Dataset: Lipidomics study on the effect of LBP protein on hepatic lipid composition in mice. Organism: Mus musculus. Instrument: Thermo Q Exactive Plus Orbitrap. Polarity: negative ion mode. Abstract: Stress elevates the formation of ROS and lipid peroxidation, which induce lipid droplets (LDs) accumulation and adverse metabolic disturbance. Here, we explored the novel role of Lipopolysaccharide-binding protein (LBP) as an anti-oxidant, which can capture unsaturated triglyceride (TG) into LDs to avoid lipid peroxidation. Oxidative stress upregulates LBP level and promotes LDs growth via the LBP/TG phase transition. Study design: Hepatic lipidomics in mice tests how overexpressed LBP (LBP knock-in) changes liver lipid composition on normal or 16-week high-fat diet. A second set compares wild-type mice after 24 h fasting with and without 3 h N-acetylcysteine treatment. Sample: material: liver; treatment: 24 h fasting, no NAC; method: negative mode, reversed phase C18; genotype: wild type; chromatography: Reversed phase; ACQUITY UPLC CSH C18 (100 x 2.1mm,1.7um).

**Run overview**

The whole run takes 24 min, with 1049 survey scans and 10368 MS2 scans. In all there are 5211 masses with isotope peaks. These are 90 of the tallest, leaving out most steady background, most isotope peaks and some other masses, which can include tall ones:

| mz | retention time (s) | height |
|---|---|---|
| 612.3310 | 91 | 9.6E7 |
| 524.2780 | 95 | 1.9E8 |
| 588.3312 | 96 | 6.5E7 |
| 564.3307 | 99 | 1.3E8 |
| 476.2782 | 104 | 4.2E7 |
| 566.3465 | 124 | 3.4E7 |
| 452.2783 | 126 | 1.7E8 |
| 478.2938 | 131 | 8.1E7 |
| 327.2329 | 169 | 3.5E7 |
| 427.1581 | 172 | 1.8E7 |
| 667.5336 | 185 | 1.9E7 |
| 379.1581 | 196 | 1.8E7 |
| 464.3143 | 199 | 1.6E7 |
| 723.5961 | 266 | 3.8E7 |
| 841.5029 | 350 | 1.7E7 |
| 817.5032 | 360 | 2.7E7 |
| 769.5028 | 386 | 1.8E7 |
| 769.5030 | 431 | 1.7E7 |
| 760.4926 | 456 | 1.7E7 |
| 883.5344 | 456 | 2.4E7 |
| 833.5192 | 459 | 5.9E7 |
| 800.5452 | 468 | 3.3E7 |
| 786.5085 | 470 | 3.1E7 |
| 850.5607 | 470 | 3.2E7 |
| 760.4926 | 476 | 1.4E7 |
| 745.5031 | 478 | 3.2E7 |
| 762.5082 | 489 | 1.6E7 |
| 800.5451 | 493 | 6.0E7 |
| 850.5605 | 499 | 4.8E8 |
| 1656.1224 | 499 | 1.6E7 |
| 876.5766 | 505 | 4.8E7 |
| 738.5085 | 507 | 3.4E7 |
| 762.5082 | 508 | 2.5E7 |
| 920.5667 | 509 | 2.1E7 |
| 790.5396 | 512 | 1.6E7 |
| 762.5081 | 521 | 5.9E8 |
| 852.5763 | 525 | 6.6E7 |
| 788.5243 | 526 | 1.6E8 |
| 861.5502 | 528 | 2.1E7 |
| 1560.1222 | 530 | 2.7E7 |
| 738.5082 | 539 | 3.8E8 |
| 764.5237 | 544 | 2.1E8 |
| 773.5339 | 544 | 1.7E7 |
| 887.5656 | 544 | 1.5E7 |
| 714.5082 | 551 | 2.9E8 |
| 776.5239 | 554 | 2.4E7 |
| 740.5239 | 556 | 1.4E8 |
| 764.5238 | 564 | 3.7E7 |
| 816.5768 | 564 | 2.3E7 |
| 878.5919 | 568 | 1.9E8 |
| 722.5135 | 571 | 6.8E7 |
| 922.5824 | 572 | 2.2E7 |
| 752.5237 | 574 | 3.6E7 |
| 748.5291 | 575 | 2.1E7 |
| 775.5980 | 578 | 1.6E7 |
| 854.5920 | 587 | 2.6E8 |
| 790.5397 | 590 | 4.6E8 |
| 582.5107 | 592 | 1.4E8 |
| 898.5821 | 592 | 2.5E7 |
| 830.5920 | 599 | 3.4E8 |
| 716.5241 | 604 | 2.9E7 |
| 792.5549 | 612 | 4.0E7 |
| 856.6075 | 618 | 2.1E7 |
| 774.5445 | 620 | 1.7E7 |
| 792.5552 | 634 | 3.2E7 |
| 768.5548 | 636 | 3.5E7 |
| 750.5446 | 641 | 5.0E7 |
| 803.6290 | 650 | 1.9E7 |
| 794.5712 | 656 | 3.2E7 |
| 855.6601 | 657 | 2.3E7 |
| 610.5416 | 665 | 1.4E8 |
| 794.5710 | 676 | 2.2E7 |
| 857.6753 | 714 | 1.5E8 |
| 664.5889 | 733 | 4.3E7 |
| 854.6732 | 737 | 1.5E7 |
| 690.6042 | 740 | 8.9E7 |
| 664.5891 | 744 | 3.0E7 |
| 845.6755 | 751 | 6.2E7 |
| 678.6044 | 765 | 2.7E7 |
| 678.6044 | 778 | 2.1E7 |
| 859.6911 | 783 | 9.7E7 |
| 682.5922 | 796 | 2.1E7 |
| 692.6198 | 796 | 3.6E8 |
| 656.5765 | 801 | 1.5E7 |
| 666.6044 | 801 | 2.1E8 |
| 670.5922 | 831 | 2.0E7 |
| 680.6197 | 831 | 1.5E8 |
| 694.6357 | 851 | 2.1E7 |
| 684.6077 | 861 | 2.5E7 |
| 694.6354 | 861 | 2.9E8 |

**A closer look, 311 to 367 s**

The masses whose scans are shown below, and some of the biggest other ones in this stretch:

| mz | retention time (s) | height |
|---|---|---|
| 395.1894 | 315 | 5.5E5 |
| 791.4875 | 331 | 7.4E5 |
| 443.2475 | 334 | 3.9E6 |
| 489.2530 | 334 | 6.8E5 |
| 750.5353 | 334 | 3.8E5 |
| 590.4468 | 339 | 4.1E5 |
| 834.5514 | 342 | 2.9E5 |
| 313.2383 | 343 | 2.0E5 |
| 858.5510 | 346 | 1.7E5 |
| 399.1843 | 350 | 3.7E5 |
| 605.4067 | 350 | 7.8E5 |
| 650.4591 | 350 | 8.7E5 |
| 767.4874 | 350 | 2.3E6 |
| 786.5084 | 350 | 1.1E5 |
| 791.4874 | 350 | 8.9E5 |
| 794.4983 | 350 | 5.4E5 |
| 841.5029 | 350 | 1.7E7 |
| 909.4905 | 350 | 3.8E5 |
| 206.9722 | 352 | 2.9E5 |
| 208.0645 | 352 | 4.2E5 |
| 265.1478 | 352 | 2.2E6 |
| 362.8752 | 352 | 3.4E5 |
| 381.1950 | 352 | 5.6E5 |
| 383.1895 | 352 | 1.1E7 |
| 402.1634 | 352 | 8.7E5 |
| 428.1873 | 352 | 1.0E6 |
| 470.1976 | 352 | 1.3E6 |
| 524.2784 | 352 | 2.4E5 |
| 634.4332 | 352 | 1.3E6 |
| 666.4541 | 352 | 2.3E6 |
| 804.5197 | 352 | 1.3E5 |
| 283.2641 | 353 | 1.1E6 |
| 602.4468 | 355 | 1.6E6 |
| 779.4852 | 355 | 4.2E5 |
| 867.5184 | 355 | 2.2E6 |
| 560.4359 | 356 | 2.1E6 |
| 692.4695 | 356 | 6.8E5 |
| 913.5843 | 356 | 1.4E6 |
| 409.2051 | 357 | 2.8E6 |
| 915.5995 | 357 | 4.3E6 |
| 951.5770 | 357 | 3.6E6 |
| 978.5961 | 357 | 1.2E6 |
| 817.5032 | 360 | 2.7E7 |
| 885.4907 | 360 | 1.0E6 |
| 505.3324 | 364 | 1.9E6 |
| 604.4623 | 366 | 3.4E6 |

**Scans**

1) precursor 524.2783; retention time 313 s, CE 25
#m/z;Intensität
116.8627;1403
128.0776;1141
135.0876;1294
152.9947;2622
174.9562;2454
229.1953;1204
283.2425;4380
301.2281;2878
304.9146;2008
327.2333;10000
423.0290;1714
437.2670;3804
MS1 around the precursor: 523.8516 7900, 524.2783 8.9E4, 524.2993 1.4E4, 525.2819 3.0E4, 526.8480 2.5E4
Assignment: C27H43NO7P-; most likely C27H44NO7P as [M-H]-. No structure assigned. Likely class: Glycerophospholipids. This scan alone may not settle the call.
Annotated peaks:
- 152.9947 = C3H6O5P-
- 229.1953 = C17H25-
- 283.2425 = C21H31-
- 327.2333 = C22H31O2-

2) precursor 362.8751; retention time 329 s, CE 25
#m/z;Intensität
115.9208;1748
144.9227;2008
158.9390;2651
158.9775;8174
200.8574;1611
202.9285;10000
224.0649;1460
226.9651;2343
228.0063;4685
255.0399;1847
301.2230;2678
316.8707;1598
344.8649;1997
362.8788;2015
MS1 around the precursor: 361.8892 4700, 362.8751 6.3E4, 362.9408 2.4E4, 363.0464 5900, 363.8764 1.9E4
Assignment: Reads as inorganic or metal-containing ion.

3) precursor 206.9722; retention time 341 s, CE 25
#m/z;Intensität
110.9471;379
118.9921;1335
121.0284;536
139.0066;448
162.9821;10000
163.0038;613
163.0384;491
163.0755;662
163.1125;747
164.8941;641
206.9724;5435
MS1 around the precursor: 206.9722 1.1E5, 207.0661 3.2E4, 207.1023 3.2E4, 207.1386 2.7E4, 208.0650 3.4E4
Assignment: Reads as inorganic or metal-containing ion. This scan alone may not settle the call.

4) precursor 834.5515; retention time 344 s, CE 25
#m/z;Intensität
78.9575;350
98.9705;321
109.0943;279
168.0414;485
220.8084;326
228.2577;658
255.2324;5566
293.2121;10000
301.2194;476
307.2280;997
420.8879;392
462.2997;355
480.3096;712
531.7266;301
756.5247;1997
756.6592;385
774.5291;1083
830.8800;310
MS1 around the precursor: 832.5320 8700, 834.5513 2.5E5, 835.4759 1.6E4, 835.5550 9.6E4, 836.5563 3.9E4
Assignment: Likely the lipid PC 34:2;O2 (C42H80NO10P, [M+HCOO]-).
Annotated peaks:
- 255.2324 = C16H31O2-
- 293.2121 = C18H29O3-
- 307.2280 = C19H31O3-
- 480.3096 = C23H47NO7P-
- 774.5291 = C41H77NO10P- loss of C2H4O2

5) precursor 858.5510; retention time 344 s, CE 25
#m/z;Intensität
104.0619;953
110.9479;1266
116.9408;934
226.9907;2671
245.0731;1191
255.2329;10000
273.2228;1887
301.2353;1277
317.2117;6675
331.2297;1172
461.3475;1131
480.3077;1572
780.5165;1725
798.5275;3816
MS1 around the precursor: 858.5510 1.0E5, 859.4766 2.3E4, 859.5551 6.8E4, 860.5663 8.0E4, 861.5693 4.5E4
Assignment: Likely the lipid PC 36:4;O2 (C44H80NO10P, [M+HCOO]-).
Annotated peaks:
- 255.2329 = C16H31O2-
- 273.2228 = C19H29O-
- 317.2117 = C20H29O3-
- 331.2297 = C24H29N-•
- 461.3475 = C25H49O7-
- 480.3077 = C23H47NO7P-
- 780.5165 = C43H75NO9P- loss of C2H6O3
- 798.5275 = C43H77NO10P- loss of C2H4O2

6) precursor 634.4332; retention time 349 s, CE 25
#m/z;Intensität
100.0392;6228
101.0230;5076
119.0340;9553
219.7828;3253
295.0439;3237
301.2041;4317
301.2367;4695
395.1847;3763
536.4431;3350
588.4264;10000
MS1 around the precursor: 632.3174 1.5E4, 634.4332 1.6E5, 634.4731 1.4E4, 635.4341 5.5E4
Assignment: Ion formula probably C36H60NO8-.
Annotated peaks:
- 119.0340 = C4H7O4-
- 301.2041 = C19H27NO2-•
- 536.4431 = C33H60O5-•
- 588.4264 = C35H58NO6- loss of CH2O2

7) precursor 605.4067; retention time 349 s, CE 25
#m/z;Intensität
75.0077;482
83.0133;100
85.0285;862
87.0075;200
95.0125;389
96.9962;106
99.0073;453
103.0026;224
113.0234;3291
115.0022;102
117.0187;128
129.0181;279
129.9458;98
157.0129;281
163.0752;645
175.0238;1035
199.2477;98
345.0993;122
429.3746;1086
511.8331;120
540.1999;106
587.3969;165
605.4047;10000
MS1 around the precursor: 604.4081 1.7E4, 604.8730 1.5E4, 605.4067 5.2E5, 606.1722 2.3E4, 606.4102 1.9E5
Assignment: The ion is C35H57O8-. This scan alone may not settle the call.
Annotated peaks:
- 85.0285 = C4H5O2-
- 103.0026 = C3H3O4-
- 113.0234 = C5H5O3-
- 175.0238 = C6H7O6-
- 429.3746 = C29H49O2-
- 605.4047 = C35H57O8- (precursor)

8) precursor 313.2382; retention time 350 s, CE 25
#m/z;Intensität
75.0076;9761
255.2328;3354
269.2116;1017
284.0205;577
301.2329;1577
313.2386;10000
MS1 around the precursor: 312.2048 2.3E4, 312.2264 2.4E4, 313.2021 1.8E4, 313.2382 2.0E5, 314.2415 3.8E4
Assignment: C18H33O4-; most likely C18H34O4 as [M-H]-. No structure assigned.

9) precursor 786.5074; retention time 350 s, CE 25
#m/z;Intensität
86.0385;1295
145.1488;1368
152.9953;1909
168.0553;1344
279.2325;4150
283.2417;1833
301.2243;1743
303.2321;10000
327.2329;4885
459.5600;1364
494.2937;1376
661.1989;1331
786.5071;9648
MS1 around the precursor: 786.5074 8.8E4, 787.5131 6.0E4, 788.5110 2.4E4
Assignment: C45H73NO8P-; most likely C45H74NO8P as [M-H]-. No structure assigned. Likely class: Glycerophospholipids.
Annotated peaks:
- 152.9953 = C3H6O5P-
- 279.2325 = C18H31O2-
- 303.2321 = C20H31O2-
- 327.2329 = C22H31O2-
- 494.2937 = C31H43O3P-•
- 786.5071 = C45H73NO8P- (precursor)

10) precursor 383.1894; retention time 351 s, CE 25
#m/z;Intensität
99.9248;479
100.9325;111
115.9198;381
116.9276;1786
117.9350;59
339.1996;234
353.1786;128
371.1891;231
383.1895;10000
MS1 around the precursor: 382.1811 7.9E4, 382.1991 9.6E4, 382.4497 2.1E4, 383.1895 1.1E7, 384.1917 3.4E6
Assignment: Reads as iron adduct ion (FeC16H38NO3Cl-).

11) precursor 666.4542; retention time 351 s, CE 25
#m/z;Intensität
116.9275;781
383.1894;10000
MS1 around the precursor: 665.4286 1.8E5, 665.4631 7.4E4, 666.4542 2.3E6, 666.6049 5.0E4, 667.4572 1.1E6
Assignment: Ranked ion formulas (unconfirmed): C44H60NO4- 0.15. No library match.

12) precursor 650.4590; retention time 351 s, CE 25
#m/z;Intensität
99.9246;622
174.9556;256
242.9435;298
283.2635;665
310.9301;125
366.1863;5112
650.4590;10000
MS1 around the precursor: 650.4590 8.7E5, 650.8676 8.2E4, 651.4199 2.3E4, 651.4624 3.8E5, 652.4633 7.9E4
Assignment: Ranked ion formulas (unconfirmed): C44H60NO3- 0.62. Under C44H60NO3-: fragment formulas: 366.1863 C26H24NO-, 283.2635 C18H35O2-. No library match.

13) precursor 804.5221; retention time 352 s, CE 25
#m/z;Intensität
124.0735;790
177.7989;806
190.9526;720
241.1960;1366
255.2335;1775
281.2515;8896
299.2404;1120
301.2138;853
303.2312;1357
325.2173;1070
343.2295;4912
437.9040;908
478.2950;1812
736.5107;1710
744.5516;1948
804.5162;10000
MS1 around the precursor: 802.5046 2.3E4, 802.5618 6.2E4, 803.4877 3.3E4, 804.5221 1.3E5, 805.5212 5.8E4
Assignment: The ion is C45H75NO9P-.

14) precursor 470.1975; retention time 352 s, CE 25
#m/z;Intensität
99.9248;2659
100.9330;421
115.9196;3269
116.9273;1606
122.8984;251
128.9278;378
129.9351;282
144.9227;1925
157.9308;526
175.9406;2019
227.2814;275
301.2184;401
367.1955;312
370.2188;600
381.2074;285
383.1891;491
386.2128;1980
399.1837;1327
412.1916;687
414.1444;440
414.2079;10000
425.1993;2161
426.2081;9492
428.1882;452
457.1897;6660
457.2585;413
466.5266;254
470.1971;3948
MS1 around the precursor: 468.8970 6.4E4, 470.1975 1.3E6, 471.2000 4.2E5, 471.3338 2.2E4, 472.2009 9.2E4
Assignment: Ion formula probably C29H28NO5-.
Annotated peaks:
- 386.2128 = C26H28NO2- loss of C3O3
- 399.1837 = C26H25NO3-•
- 412.1916 = C27H26NO3- loss of C2H2O2
- 414.2079 = C27H28NO3- loss of C2O2
- 425.1993 = C28H27NO3-•
- 426.2081 = C28H28NO3- loss of CO2
- 457.1897 = C28H27NO5-•
- 470.1971 = C29H28NO5- (precursor)

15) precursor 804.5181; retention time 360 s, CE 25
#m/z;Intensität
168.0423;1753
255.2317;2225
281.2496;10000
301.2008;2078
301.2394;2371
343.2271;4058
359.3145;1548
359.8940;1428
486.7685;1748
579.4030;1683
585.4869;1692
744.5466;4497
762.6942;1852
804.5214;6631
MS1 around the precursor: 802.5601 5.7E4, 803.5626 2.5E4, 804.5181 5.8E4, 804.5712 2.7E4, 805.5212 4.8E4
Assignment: The ion is C45H75NO9P-. This scan alone may not settle the call.

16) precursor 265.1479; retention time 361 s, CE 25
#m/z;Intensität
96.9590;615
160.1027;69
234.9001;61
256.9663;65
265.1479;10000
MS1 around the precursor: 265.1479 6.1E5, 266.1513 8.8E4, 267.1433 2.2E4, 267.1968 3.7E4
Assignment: Ion formula probably C12H25O4S-.
Annotated peaks:
- 96.9590 = HO4S-
- 265.1479 = C12H25O4S- (precursor)

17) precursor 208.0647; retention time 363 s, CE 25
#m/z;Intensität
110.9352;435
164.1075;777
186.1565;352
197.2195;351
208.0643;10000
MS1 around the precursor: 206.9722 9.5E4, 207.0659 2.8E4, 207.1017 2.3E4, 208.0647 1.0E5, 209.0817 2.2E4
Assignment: Ion formula probably C7H14NO4S-. This scan alone may not settle the call.

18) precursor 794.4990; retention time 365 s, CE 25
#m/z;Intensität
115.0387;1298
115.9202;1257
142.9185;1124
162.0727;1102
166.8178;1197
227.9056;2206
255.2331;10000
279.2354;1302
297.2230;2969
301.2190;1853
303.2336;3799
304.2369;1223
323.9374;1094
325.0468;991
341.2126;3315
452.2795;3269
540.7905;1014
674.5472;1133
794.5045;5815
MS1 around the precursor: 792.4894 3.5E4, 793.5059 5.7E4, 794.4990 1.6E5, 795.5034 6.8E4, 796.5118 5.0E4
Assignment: No confident formula. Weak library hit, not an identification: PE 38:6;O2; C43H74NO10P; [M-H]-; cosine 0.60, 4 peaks.

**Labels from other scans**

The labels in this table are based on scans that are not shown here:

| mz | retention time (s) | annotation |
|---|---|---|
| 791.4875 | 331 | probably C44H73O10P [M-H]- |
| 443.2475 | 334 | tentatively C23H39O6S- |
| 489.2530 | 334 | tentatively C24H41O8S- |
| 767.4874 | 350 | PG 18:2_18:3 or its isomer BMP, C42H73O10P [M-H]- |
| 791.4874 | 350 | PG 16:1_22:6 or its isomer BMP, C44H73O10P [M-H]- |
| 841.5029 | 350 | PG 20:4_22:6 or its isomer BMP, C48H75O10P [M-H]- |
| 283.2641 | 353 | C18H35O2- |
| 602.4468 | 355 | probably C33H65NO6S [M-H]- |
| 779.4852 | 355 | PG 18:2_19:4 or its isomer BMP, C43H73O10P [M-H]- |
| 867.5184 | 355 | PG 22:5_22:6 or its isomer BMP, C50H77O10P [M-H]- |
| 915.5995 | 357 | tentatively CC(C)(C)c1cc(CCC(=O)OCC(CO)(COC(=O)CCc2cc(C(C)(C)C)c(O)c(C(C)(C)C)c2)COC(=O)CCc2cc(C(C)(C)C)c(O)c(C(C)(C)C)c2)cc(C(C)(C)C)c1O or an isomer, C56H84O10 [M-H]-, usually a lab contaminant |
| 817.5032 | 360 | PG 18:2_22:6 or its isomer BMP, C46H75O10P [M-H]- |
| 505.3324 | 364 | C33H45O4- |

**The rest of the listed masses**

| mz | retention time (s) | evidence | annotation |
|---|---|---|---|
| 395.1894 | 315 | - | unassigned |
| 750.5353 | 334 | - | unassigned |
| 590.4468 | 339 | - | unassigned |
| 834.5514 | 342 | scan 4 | likely PC 34:2;O2, C42H80NO10P [M+HCOO]- |
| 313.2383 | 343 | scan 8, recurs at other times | probably C18H34O4 [M-H]- (perhaps background, or a peak's tail) |
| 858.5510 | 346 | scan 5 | likely PC 36:4;O2, C44H80NO10P [M+HCOO]- |
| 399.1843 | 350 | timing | probably an in-source fragment of the molecule that gives 470.1976 (tentatively C29H28NO5-) |
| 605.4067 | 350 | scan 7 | probably C35H57O8- |
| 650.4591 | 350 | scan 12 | unassigned |
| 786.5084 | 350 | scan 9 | probably C45H74NO8P [M-H]- |
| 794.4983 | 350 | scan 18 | unassigned |
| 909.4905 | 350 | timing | probably [M-H+HCOONa]- of the molecule that gives 841.5029 (PG 20:4_22:6 or its isomer BMP) |
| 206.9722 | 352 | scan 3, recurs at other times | probably an inorganic or metal-containing ion (perhaps background, or a peak's tail) |
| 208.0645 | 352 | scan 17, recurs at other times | tentatively C7H14NO4S- (perhaps background, or a peak's tail) |
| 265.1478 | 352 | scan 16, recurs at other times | tentatively C12H25O4S- (perhaps background, or a peak's tail) |
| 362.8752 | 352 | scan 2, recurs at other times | probably an inorganic or metal-containing ion (perhaps background, or a peak's tail) |
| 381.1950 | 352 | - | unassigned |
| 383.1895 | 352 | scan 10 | probably an iron adduct ion |
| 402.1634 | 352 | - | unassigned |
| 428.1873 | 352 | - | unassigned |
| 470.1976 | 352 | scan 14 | tentatively C29H28NO5- |
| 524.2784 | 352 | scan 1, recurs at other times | probably C27H44NO7P [M-H]- (perhaps background, or a peak's tail) |
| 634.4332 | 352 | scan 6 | tentatively C36H60NO8- |
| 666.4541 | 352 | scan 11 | unassigned |
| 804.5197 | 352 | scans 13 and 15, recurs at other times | probably C45H75NO9P- (perhaps background, or a peak's tail) |
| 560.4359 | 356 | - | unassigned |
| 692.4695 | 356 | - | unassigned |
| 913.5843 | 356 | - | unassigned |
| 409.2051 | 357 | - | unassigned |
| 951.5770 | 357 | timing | probably [M+Cl]- of the molecule that gives 915.5995 (C56H84O10), usually a lab contaminant |
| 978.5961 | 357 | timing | probably [M+NO3]- of the molecule that gives 915.5995 (C56H84O10), usually a lab contaminant |
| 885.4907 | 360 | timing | probably [M-H+HCOONa]- of the molecule that gives 817.5032 (PG 18:2_22:6 or its isomer BMP) |
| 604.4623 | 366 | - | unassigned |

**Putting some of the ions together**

- At 350 s, 2 masses probably come from one molecule, PG 20:4_22:6 or its isomer BMP (C48H75O10P): 841.5029 [M-H]- and 909.4905 [M-H+HCOONa]-.
- At 357 s, 3 masses probably come from one molecule, tentatively CC(C)(C)c1cc(CCC(=O)OCC(CO)(COC(=O)CCc2cc(C(C)(C)C)c(O)c(C(C)(C)C)c2)COC(=O)CCc2cc(C(C)(C)C)c(O)c(C(C)(C)C)c2)cc(C(C)(C)C)c1O or an isomer (C56H84O10), usually a lab contaminant: 915.5995 [M-H]-, 951.5770 [M+Cl]- and 978.5961 [M+NO3]-.
- At 360 s, 2 masses probably come from one molecule, PG 18:2_22:6 or its isomer BMP (C46H75O10P): 817.5032 [M-H]- and 885.4907 [M-H+HCOONa]-.